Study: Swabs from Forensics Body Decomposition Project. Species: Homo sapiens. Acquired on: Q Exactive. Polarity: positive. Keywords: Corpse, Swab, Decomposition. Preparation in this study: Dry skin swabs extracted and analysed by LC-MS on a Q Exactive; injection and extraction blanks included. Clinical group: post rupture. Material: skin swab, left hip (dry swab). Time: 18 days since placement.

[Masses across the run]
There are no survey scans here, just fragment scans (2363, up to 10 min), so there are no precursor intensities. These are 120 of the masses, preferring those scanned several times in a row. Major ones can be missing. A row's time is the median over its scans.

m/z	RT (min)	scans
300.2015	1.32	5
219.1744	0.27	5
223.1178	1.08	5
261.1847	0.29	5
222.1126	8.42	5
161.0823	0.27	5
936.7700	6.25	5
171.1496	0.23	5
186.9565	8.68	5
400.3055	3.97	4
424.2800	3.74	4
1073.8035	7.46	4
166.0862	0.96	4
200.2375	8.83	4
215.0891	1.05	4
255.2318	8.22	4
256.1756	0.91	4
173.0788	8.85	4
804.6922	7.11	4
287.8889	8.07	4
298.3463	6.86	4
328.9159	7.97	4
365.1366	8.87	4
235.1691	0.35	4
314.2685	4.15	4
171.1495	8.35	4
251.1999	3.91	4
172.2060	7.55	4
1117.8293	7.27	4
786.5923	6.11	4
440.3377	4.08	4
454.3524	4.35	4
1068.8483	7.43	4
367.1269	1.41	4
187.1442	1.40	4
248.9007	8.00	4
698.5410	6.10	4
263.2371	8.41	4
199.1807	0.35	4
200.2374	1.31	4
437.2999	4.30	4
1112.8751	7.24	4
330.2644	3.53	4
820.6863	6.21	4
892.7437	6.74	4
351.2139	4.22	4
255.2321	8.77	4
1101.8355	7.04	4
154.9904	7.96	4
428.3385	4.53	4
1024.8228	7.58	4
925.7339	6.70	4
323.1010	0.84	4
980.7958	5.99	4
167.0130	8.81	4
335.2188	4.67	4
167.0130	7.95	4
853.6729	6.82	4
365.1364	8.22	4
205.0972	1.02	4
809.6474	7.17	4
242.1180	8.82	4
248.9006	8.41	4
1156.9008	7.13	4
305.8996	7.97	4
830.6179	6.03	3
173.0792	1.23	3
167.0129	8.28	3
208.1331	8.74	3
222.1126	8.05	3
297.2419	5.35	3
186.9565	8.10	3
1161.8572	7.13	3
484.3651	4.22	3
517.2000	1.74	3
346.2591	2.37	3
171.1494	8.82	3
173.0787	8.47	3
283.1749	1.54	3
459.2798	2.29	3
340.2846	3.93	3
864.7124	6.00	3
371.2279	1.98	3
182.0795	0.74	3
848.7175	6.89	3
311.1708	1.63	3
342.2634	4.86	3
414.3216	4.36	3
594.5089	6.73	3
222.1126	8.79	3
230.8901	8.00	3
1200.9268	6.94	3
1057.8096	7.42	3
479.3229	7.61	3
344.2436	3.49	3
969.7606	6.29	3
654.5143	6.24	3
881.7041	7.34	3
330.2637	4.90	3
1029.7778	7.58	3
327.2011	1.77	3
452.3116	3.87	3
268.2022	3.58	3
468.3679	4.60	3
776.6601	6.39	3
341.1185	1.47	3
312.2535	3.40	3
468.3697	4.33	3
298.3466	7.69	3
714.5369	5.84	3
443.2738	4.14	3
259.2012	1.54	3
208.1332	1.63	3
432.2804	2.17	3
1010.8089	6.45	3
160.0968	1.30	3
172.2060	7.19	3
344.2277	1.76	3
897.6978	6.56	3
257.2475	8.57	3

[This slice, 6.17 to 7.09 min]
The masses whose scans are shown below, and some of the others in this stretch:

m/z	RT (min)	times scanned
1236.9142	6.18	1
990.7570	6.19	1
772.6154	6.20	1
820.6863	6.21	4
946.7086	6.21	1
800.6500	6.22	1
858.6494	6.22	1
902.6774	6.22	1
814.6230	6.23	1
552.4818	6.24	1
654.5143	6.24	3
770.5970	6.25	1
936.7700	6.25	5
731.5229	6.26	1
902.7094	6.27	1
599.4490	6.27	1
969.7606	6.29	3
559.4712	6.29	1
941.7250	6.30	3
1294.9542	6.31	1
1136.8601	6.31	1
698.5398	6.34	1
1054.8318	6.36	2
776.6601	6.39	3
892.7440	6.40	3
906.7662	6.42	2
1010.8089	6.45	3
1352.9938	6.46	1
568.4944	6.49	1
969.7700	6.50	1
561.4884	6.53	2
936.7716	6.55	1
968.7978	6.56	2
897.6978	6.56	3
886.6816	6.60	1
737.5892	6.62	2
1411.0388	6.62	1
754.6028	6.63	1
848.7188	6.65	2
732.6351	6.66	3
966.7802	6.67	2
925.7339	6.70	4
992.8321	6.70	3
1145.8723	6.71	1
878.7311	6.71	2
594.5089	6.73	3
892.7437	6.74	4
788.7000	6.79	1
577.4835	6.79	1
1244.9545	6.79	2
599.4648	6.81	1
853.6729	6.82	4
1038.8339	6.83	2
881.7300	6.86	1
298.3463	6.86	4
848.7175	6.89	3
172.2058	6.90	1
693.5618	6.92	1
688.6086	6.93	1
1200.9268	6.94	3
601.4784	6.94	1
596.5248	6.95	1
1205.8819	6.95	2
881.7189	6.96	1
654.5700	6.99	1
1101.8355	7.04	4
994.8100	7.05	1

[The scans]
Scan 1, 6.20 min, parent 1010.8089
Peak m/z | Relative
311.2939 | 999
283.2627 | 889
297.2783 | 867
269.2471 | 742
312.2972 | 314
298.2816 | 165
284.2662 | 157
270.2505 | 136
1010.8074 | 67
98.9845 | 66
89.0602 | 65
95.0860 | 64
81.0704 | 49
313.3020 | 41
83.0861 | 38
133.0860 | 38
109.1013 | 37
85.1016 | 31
Fragments with one fitting formula: 95.0860 C7H11+, 89.0602 C4H9O2+.

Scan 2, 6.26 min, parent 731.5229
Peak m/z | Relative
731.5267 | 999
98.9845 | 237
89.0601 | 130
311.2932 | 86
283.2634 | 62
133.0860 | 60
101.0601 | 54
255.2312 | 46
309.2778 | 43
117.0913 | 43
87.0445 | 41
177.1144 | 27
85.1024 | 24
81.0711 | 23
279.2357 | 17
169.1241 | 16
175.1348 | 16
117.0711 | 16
Best ion formula, uncertain: C38H76NaO11+. This ion alone may not settle the call.
Annotated peaks: 87.0445 C4H7O2+; 101.0601 C5H9O2+; 117.0913 C6H13O2+; 255.2312 C16H31O2+; 283.2634 C18H35O2+; 731.5267 C38H76NaO11+ (precursor)

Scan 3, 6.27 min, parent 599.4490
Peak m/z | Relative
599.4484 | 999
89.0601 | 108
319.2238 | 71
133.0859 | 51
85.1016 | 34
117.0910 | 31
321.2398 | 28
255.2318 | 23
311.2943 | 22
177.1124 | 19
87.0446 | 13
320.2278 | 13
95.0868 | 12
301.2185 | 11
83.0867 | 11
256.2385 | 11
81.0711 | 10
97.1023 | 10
Fragments with one fitting formula: 89.0601 C4H9O2+, 87.0446 C4H7O2+, 85.1016 C6H13+. Possible markers: 89.0601 (polyethylene glycol unit).

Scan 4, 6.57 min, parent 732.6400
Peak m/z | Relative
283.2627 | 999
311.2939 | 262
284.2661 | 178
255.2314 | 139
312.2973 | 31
Tentative formulas, best first: C46H87NO3P+, score 0.23; C48H82N3O2+, score 0.12.

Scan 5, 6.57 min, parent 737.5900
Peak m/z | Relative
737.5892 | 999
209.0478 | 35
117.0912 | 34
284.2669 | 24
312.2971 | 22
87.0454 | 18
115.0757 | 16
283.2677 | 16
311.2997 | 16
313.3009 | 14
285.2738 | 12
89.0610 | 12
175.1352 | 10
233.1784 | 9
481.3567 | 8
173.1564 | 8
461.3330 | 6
Fragments with one fitting formula: 117.0912 C6H13O2+, 115.0757 C6H11O2+.

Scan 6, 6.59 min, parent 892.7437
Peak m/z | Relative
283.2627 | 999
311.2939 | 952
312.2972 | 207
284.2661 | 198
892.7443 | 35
Likely CCCCCCCCCCCCCCCCCC(=O)OCCOCCOCCOCCOCCOCCOCCOCCOC(=O)CCCCCCCCCCCCCCC or a close isomer (C50H98O11, [M+NH4]+).
Annotated peaks: 283.2627 C18H35O2+; 311.2939 C20H39O2+; 892.7443 C50H102NO11+ (precursor)

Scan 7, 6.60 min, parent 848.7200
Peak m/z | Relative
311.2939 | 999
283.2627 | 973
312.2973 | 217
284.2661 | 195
Likely CCCCCCCCCCCCCCCCCC(=O)OCCOCCOCCOCCOCCOCCOCCOC(=O)CCCCCCCCCCCCCCC or a close isomer (C48H94O10, [M+NH4]+). Likely class: Glycerolipids.
Annotated peaks: 283.2627 C18H35O2+; 311.2939 C20H39O2+

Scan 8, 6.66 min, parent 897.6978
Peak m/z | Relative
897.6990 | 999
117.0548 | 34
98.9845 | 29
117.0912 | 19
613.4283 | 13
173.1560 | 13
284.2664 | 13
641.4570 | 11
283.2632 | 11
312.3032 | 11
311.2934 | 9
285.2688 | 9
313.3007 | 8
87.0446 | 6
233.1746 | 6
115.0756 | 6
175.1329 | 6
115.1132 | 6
Tentatively CCCCCCCCCCCCCCCCCC(=O)OCCOCCOCCOCCOCCOCCOCCOCCOC(=O)CCCCCCCCCCCCCCC or a related isomer (C50H98O11, [M+Na]+). Likely class: Glycerolipids. This ion alone may not settle the call.
Annotated peaks: 87.0446 C4H7O2+; 115.0756 C6H11O2+; 117.0548 C5H9O3+; 117.0912 C6H13O2+; 175.1329 C9H19O3+; 233.1746 C12H25O4+; 283.2632 C18H35O2+; 311.2934 C20H39O2+; 613.4283 C32H62NaO9+; 897.6990 C50H98NaO11+ (precursor)

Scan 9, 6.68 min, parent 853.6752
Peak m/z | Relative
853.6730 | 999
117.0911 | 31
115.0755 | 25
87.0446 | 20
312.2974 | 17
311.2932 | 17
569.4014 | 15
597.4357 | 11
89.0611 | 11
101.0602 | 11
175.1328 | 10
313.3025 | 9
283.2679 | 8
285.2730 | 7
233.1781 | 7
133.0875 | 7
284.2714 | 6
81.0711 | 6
Tentatively CCCCCCCCCCCCCCCCCC(=O)OCCOCCOCCOCCOCCOCCOCCOC(=O)CCCCCCCCCCCCCCC or a related isomer (C48H94O10, [M+Na]+). Likely class: Glycerolipids. A better scan would help confirm this.
Annotated peaks: 87.0446 C4H7O2+; 101.0602 C5H9O2+; 115.0755 C6H11O2+; 117.0911 C6H13O2+; 175.1328 C9H19O3+; 569.4014 C30H58NaO8+; 597.4357 C32H62NaO8+; 853.6730 C48H94NaO10+ (precursor)

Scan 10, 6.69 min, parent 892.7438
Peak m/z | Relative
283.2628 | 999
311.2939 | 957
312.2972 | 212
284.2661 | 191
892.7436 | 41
Likely CCCCCCCCCCCCCCCCCC(=O)OCCOCCOCCOCCOCCOCCOCCOCCOC(=O)CCCCCCCCCCCCCCC or a close isomer (C50H98O11, [M+NH4]+). Likely class: Glycerolipids.
Annotated peaks: 283.2628 C18H35O2+; 311.2939 C20H39O2+; 892.7436 C50H102NO11+ (precursor)

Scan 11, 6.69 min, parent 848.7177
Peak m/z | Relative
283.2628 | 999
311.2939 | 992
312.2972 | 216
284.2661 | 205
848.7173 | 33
Likely CCCCCCCCCCCCCCCCCC(=O)OCCOCCOCCOCCOCCOCCOCCOC(=O)CCCCCCCCCCCCCCC or a close isomer (C48H94O10, [M+NH4]+).
Annotated peaks: 283.2628 C18H35O2+; 311.2939 C20H39O2+; 848.7173 C48H98NO10+ (precursor)

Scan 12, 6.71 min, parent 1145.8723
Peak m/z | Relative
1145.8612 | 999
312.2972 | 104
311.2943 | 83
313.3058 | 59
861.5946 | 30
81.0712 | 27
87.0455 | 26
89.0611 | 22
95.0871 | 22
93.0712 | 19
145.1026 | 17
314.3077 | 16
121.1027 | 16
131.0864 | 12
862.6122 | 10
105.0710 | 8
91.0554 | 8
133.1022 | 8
Fragments with one fitting formula: 131.0864 C10H11+.

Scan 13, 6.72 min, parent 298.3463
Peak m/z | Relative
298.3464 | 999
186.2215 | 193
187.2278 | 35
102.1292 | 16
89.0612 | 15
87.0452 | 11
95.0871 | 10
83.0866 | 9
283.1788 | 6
Tentative formulas, best first: C20H44N+, score 0.49.

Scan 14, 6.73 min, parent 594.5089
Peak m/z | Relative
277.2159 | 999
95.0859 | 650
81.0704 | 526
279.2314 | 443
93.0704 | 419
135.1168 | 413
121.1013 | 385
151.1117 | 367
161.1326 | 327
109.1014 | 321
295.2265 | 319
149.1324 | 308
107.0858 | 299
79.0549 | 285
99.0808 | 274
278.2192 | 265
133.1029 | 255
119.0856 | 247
C36H68NO5+; most likely C36H64O5 as [M+NH4]+. No structure assigned.
Annotated peaks: 79.0549 C6H7+; 81.0704 C6H9+; 93.0704 C7H9+; 95.0859 C7H11+; 99.0808 C6H11O+; 107.0858 C8H11+; 109.1014 C8H13+; 119.0856 C9H11+; 121.1013 C9H13+; 135.1168 C10H15+; 149.1324 C11H17+; 151.1117 C10H15O+; 161.1326 C12H17+; 277.2159 C18H29O2+; 279.2314 C18H31O2+; 295.2265 C18H31O3+

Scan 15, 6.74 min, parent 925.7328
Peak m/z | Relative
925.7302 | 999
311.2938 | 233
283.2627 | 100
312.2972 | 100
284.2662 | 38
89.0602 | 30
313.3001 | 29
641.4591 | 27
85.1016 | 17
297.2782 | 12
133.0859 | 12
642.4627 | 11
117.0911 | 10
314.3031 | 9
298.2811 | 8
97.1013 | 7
Fragments with one fitting formula: 89.0602 C4H9O2+, 85.1016 C6H13+.

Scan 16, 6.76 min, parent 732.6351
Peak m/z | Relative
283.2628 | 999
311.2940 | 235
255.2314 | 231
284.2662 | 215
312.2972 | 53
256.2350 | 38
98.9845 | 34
Best ion formula, uncertain: C42H86NO8+.
Annotated peaks: 255.2314 C16H31O2+; 283.2628 C18H35O2+; 311.2940 C20H39O2+

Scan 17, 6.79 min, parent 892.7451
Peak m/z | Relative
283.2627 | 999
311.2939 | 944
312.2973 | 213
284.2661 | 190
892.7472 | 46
Likely CCCCCCCCCCCCCCCCCC(=O)OCCOCCOCCOCCOCCOCCOCCOCCOC(=O)CCCCCCCCCCCCCCC or a close isomer (C50H98O11, [M+NH4]+). Likely class: Glycerolipids.
Annotated peaks: 283.2627 C18H35O2+; 311.2939 C20H39O2+; 892.7472 C50H102NO11+ (precursor)

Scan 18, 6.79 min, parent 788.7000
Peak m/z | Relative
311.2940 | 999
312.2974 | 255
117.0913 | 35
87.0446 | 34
Tentatively CCCCCCCCCCCCCCCCCC(=O)OCCOCCOCCOCCOCCOC(=O)CCCCCCCCCCCCCCCCC or a related isomer (C46H90O8, [M+NH4]+).
Annotated peaks: 311.2940 C20H39O2+

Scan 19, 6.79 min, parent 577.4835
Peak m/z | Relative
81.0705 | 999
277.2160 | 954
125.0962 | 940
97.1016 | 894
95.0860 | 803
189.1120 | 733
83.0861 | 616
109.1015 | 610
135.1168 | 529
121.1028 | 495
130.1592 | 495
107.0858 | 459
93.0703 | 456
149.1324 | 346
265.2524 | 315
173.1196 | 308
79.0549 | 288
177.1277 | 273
Appears at about the same time as scan 14, and together they fit one molecule, C36H64O5, as [M+NH4]+ there and [M+H]+ here. The ion is then C36H65O5+.
Annotated peaks: 79.0549 C6H7+; 81.0705 C6H9+; 83.0861 C6H11+; 93.0703 C7H9+; 95.0860 C7H11+; 97.1016 C7H13+; 107.0858 C8H11+; 109.1015 C8H13+; 125.0962 C8H13O+; 135.1168 C10H15+; 149.1324 C11H17+; 177.1277 C12H17O+; 189.1120 C9H17O4+; 265.2524 C18H33O+; 277.2160 C18H29O2+

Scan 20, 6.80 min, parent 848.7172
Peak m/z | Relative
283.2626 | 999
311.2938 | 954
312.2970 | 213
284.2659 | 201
Appears at about the same time as scan 9, and together they fit one molecule, C48H94O10, as [M+Na]+ there and [M+NH4]+ here. Likely CCCCCCCCCCCCCCCCCC(=O)OCCOCCOCCOCCOCCOCCOCCOC(=O)CCCCCCCCCCCCCCC or a close isomer (C48H94O10, [M+NH4]+). Likely class: Glycerolipids.
Annotated peaks: 283.2626 C18H35O2+; 311.2938 C20H39O2+

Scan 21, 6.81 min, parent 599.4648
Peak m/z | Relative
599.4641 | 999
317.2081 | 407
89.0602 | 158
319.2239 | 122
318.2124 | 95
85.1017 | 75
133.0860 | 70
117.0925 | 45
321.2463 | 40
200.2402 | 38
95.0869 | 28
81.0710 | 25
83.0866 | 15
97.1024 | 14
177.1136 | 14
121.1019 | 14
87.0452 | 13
Appears at about the same time as scan 14, and together they fit one molecule, C36H64O5, as [M+NH4]+ there and [M+Na]+ here. That would make the ion C36H64NaO5+.
Annotated peaks: 85.1017 C6H13+; 317.2081 C18H30NaO3+; 319.2239 C18H32NaO3+; 599.4641 C36H64NaO5+ (precursor)

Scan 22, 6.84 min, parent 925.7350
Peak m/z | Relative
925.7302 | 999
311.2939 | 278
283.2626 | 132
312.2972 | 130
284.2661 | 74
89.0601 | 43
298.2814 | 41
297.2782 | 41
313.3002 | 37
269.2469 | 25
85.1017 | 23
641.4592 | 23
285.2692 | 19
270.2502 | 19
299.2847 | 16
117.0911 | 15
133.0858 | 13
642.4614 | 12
Fragments with one fitting formula: 117.0911 C6H13O2+, 89.0601 C4H9O2+, 85.1017 C6H13+. Possible markers: 89.0601 (polyethylene glycol unit).

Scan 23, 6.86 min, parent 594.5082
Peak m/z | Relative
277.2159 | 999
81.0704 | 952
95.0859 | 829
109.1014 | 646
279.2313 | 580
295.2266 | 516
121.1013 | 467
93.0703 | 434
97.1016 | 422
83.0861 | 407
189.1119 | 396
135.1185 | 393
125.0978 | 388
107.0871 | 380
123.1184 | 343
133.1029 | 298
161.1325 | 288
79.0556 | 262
C36H68NO5+; most likely C36H64O5 as [M+NH4]+. No structure assigned.
Annotated peaks: 81.0704 C6H9+; 83.0861 C6H11+; 93.0703 C7H9+; 95.0859 C7H11+; 97.1016 C7H13+; 109.1014 C8H13+; 121.1013 C9H13+; 161.1325 C12H17+; 189.1119 C9H17O4+; 277.2159 C18H29O2+; 279.2313 C18H31O2+; 295.2266 C18H31O3+

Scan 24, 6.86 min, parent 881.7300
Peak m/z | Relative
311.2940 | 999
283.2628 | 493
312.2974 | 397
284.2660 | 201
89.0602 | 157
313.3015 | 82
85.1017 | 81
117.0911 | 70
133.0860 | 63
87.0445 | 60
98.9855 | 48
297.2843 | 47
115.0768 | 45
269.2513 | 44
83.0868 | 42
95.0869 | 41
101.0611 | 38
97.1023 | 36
Fragments with one fitting formula: 117.0911 C6H13O2+, 89.0602 C4H9O2+, 87.0445 C4H7O2+, 85.1017 C6H13+. Possible markers: 89.0602 (polyethylene glycol unit).

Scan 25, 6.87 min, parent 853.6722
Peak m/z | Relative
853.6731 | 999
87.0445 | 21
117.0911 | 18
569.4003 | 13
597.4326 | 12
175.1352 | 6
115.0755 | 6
Elutes with scan 20, and the two masses fit one molecule, C48H94O10, as [M+NH4]+ there and [M+Na]+ here. Tentatively CCCCCCCCCCCCCCCCCC(=O)OCCOCCOCCOCCOCCOCCOCCOC(=O)CCCCCCCCCCCCCCC or a related isomer (C48H94O10, [M+Na]+). Likely class: Glycerolipids.
Annotated peaks: 87.0445 C4H7O2+; 115.0755 C6H11O2+; 117.0911 C6H13O2+; 569.4003 C30H58NaO8+; 597.4326 C32H62NaO8+; 853.6731 C48H94NaO10+ (precursor)

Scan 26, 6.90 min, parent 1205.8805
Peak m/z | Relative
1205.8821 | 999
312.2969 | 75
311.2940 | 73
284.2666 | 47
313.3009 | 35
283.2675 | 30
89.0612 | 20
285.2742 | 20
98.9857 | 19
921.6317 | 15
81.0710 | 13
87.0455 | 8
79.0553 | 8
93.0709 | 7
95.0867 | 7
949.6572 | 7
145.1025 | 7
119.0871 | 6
No confident match or formula.

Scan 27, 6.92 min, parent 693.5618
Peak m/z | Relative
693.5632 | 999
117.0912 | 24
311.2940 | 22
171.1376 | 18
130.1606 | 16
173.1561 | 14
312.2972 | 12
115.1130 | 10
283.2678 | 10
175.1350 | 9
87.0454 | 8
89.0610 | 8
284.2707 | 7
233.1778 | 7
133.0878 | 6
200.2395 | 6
The ion is C40H78NaO7+. This ion alone may not settle the call.

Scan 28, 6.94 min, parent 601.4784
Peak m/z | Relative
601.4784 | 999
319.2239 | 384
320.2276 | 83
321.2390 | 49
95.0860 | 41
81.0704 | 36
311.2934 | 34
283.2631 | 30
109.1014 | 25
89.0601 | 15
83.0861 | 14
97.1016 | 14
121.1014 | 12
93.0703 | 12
C36H66NaO5+; most likely C36H66O5 as [M+Na]+. No structure assigned. This ion alone may not settle the call.
Annotated peaks: 81.0704 C6H9+; 95.0860 C7H11+; 109.1014 C8H13+; 283.2631 C18H35O2+; 311.2934 C20H39O2+; 319.2239 C18H32NaO3+; 321.2390 C18H34NaO3+; 601.4784 C36H66NaO5+ (precursor)

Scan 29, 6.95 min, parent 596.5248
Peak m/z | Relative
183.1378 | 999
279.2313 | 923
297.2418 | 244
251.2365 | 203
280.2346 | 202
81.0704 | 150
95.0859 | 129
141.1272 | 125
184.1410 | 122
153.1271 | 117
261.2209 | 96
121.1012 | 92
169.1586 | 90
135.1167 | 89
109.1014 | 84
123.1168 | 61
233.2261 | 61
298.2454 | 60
Appears at about the same time as scan 28, and together they fit one molecule, C36H66O5, as [M+Na]+ there and [M+NH4]+ here. The ion is then C36H70NO5+.
Annotated peaks: 81.0704 C6H9+; 95.0859 C7H11+; 109.1014 C8H13+; 121.1012 C9H13+; 123.1168 C9H15+; 135.1167 C10H15+; 141.1272 C9H17O+; 153.1271 C10H17O+; 169.1586 C11H21O+; 183.1378 C11H19O2+; 233.2261 C17H29+; 251.2365 C17H31O+; 261.2209 C18H29O+; 279.2313 C18H31O2+; 297.2418 C18H33O3+

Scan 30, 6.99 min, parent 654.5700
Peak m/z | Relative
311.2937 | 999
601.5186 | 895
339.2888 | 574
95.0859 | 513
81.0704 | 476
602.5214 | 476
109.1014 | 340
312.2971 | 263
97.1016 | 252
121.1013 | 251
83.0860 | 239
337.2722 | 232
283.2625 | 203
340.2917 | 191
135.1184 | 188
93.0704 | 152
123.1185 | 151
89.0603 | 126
Fragments with one fitting formula: 121.1013 C9H13+, 109.1014 C8H13+, 97.1016 C7H13+, 95.0859 C7H11+, 93.0704 C7H9+, 89.0603 C4H9O2+, 83.0860 C6H11+, 81.0704 C6H9+.

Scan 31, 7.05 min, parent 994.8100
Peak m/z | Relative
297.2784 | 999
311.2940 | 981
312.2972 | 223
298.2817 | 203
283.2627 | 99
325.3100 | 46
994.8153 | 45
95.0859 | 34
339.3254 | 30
Best ion formula, uncertain: C55H112NO13+.
Candidates for C55H108O13 [M+NH4]+, with the chance of each: CCCCCCCCCCCCCCCCCC(=O)OCCOCCOCCOCCOCCOCCOCCOCCOCCOCCOC(=O)CCCCCCCCCCCCCCCC (in silico) 22%; not listed 78%
Annotated peaks: 283.2627 C18H35O2+; 297.2784 C19H37O2+; 311.2940 C20H39O2+; 325.3100 C21H41O2+; 994.8153 C55H112NO13+ (precursor)

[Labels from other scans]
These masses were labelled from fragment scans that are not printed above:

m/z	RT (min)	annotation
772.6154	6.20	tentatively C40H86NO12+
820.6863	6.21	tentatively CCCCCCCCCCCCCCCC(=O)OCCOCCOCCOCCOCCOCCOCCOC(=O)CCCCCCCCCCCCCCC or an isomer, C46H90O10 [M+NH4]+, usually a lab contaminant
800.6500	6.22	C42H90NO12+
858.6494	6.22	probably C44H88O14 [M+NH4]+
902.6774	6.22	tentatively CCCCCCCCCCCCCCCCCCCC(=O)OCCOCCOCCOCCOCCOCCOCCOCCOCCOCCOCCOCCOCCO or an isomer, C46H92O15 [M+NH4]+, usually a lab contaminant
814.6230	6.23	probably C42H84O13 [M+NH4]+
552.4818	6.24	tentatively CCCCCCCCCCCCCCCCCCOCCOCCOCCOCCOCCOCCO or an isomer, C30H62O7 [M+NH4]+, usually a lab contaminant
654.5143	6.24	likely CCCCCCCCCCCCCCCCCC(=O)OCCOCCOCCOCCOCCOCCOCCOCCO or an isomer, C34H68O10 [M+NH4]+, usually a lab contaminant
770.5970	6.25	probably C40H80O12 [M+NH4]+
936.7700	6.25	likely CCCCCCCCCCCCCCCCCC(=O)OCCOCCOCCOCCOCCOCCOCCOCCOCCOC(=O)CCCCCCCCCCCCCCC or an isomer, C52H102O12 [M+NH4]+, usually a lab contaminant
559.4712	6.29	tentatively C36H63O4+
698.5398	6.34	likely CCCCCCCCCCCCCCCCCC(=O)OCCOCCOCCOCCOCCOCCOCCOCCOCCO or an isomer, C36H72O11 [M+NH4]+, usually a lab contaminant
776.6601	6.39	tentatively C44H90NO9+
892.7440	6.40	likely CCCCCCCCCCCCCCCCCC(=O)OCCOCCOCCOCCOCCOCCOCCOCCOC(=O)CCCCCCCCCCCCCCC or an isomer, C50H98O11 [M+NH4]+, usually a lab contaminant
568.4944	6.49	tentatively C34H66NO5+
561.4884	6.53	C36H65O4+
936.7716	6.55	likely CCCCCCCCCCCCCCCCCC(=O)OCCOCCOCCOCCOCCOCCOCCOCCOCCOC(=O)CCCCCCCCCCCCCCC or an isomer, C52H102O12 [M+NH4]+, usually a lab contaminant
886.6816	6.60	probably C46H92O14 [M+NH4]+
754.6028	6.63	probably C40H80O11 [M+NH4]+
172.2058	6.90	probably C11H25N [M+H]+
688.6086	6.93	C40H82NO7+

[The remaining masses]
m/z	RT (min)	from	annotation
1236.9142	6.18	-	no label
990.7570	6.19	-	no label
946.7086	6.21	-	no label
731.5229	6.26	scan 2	tentatively C38H76NaO11+
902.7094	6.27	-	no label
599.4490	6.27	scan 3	no label
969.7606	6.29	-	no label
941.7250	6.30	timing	probably [M+Na]+ of the molecule that gives 936.7700 (C52H102O12), usually a lab contaminant
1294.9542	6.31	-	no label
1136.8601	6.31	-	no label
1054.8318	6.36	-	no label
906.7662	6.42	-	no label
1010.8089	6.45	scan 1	no label
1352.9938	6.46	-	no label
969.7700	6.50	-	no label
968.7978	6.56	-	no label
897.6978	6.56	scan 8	tentatively CCCCCCCCCCCCCCCCCC(=O)OCCOCCOCCOCCOCCOCCOCCOCCOC(=O)CCCCCCCCCCCCCCC or an isomer, C50H98O11 [M+Na]+, usually a lab contaminant
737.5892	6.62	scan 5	no label
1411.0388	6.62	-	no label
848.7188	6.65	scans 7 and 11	likely CCCCCCCCCCCCCCCCCC(=O)OCCOCCOCCOCCOCCOCCOCCOC(=O)CCCCCCCCCCCCCCC or an isomer, C48H94O10 [M+NH4]+, usually a lab contaminant
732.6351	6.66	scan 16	tentatively C42H86NO8+
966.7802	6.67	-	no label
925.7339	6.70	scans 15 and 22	no label
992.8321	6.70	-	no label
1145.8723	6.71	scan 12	no label
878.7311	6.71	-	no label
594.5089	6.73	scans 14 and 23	probably C36H64O5 [M+NH4]+
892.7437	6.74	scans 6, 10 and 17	likely CCCCCCCCCCCCCCCCCC(=O)OCCOCCOCCOCCOCCOCCOCCOCCOC(=O)CCCCCCCCCCCCCCC or an isomer, C50H98O11 [M+NH4]+, usually a lab contaminant
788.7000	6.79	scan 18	tentatively CCCCCCCCCCCCCCCCCC(=O)OCCOCCOCCOCCOCCOC(=O)CCCCCCCCCCCCCCCCC or an isomer, C46H90O8 [M+NH4]+, usually a lab contaminant
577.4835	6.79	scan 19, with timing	probably [M+H]+ of the molecule that gives 594.5089 (C36H64O5)
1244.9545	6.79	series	probably a PEG-type polymer or detergent, in a series 44.026 Da apart in neutral mass
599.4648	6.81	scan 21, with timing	probably [M+Na]+ of the molecule that gives 594.5089 (C36H64O5)
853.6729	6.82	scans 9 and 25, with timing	probably [M+Na]+ of the molecule that gives 848.7175 (C48H94O10), usually a lab contaminant
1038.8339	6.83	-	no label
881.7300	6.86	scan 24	no label
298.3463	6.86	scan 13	no label
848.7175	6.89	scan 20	likely CCCCCCCCCCCCCCCCCC(=O)OCCOCCOCCOCCOCCOCCOCCOC(=O)CCCCCCCCCCCCCCC or an isomer, C48H94O10 [M+NH4]+, usually a lab contaminant
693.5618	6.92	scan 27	probably C40H78NaO7+
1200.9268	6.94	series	probably a PEG-type polymer or detergent, in a series 44.026 Da apart in neutral mass
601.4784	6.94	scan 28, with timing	probably [M+Na]+ of the molecule that gives 596.5248 (C36H66O5)
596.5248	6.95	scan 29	probably C36H66O5 [M+NH4]+
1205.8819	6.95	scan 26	no label
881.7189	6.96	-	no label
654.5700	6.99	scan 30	no label
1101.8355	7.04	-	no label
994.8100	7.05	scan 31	tentatively C55H112NO13+

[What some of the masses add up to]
- At 6.25 min, 2 masses probably come from one molecule, likely CCCCCCCCCCCCCCCCCC(=O)OCCOCCOCCOCCOCCOCCOCCOCCOCCOC(=O)CCCCCCCCCCCCCCC or an isomer (C52H102O12), usually a lab contaminant: 936.7700 [M+NH4]+ and 941.7250 [M+Na]+.
- At 6.73 min, 3 masses probably come from one molecule, C36H64O5: 594.5089 [M+NH4]+, 577.4835 [M+H]+ and 599.4648 [M+Na]+.
- At 6.89 min, 2 masses probably come from one molecule, likely CCCCCCCCCCCCCCCCCC(=O)OCCOCCOCCOCCOCCOCCOCCOC(=O)CCCCCCCCCCCCCCC or an isomer (C48H94O10), usually a lab contaminant: 848.7175 [M+NH4]+ and 853.6729 [M+Na]+.
- At 6.95 min, 2 masses probably come from one molecule, C36H66O5: 596.5248 [M+NH4]+ and 601.4784 [M+Na]+.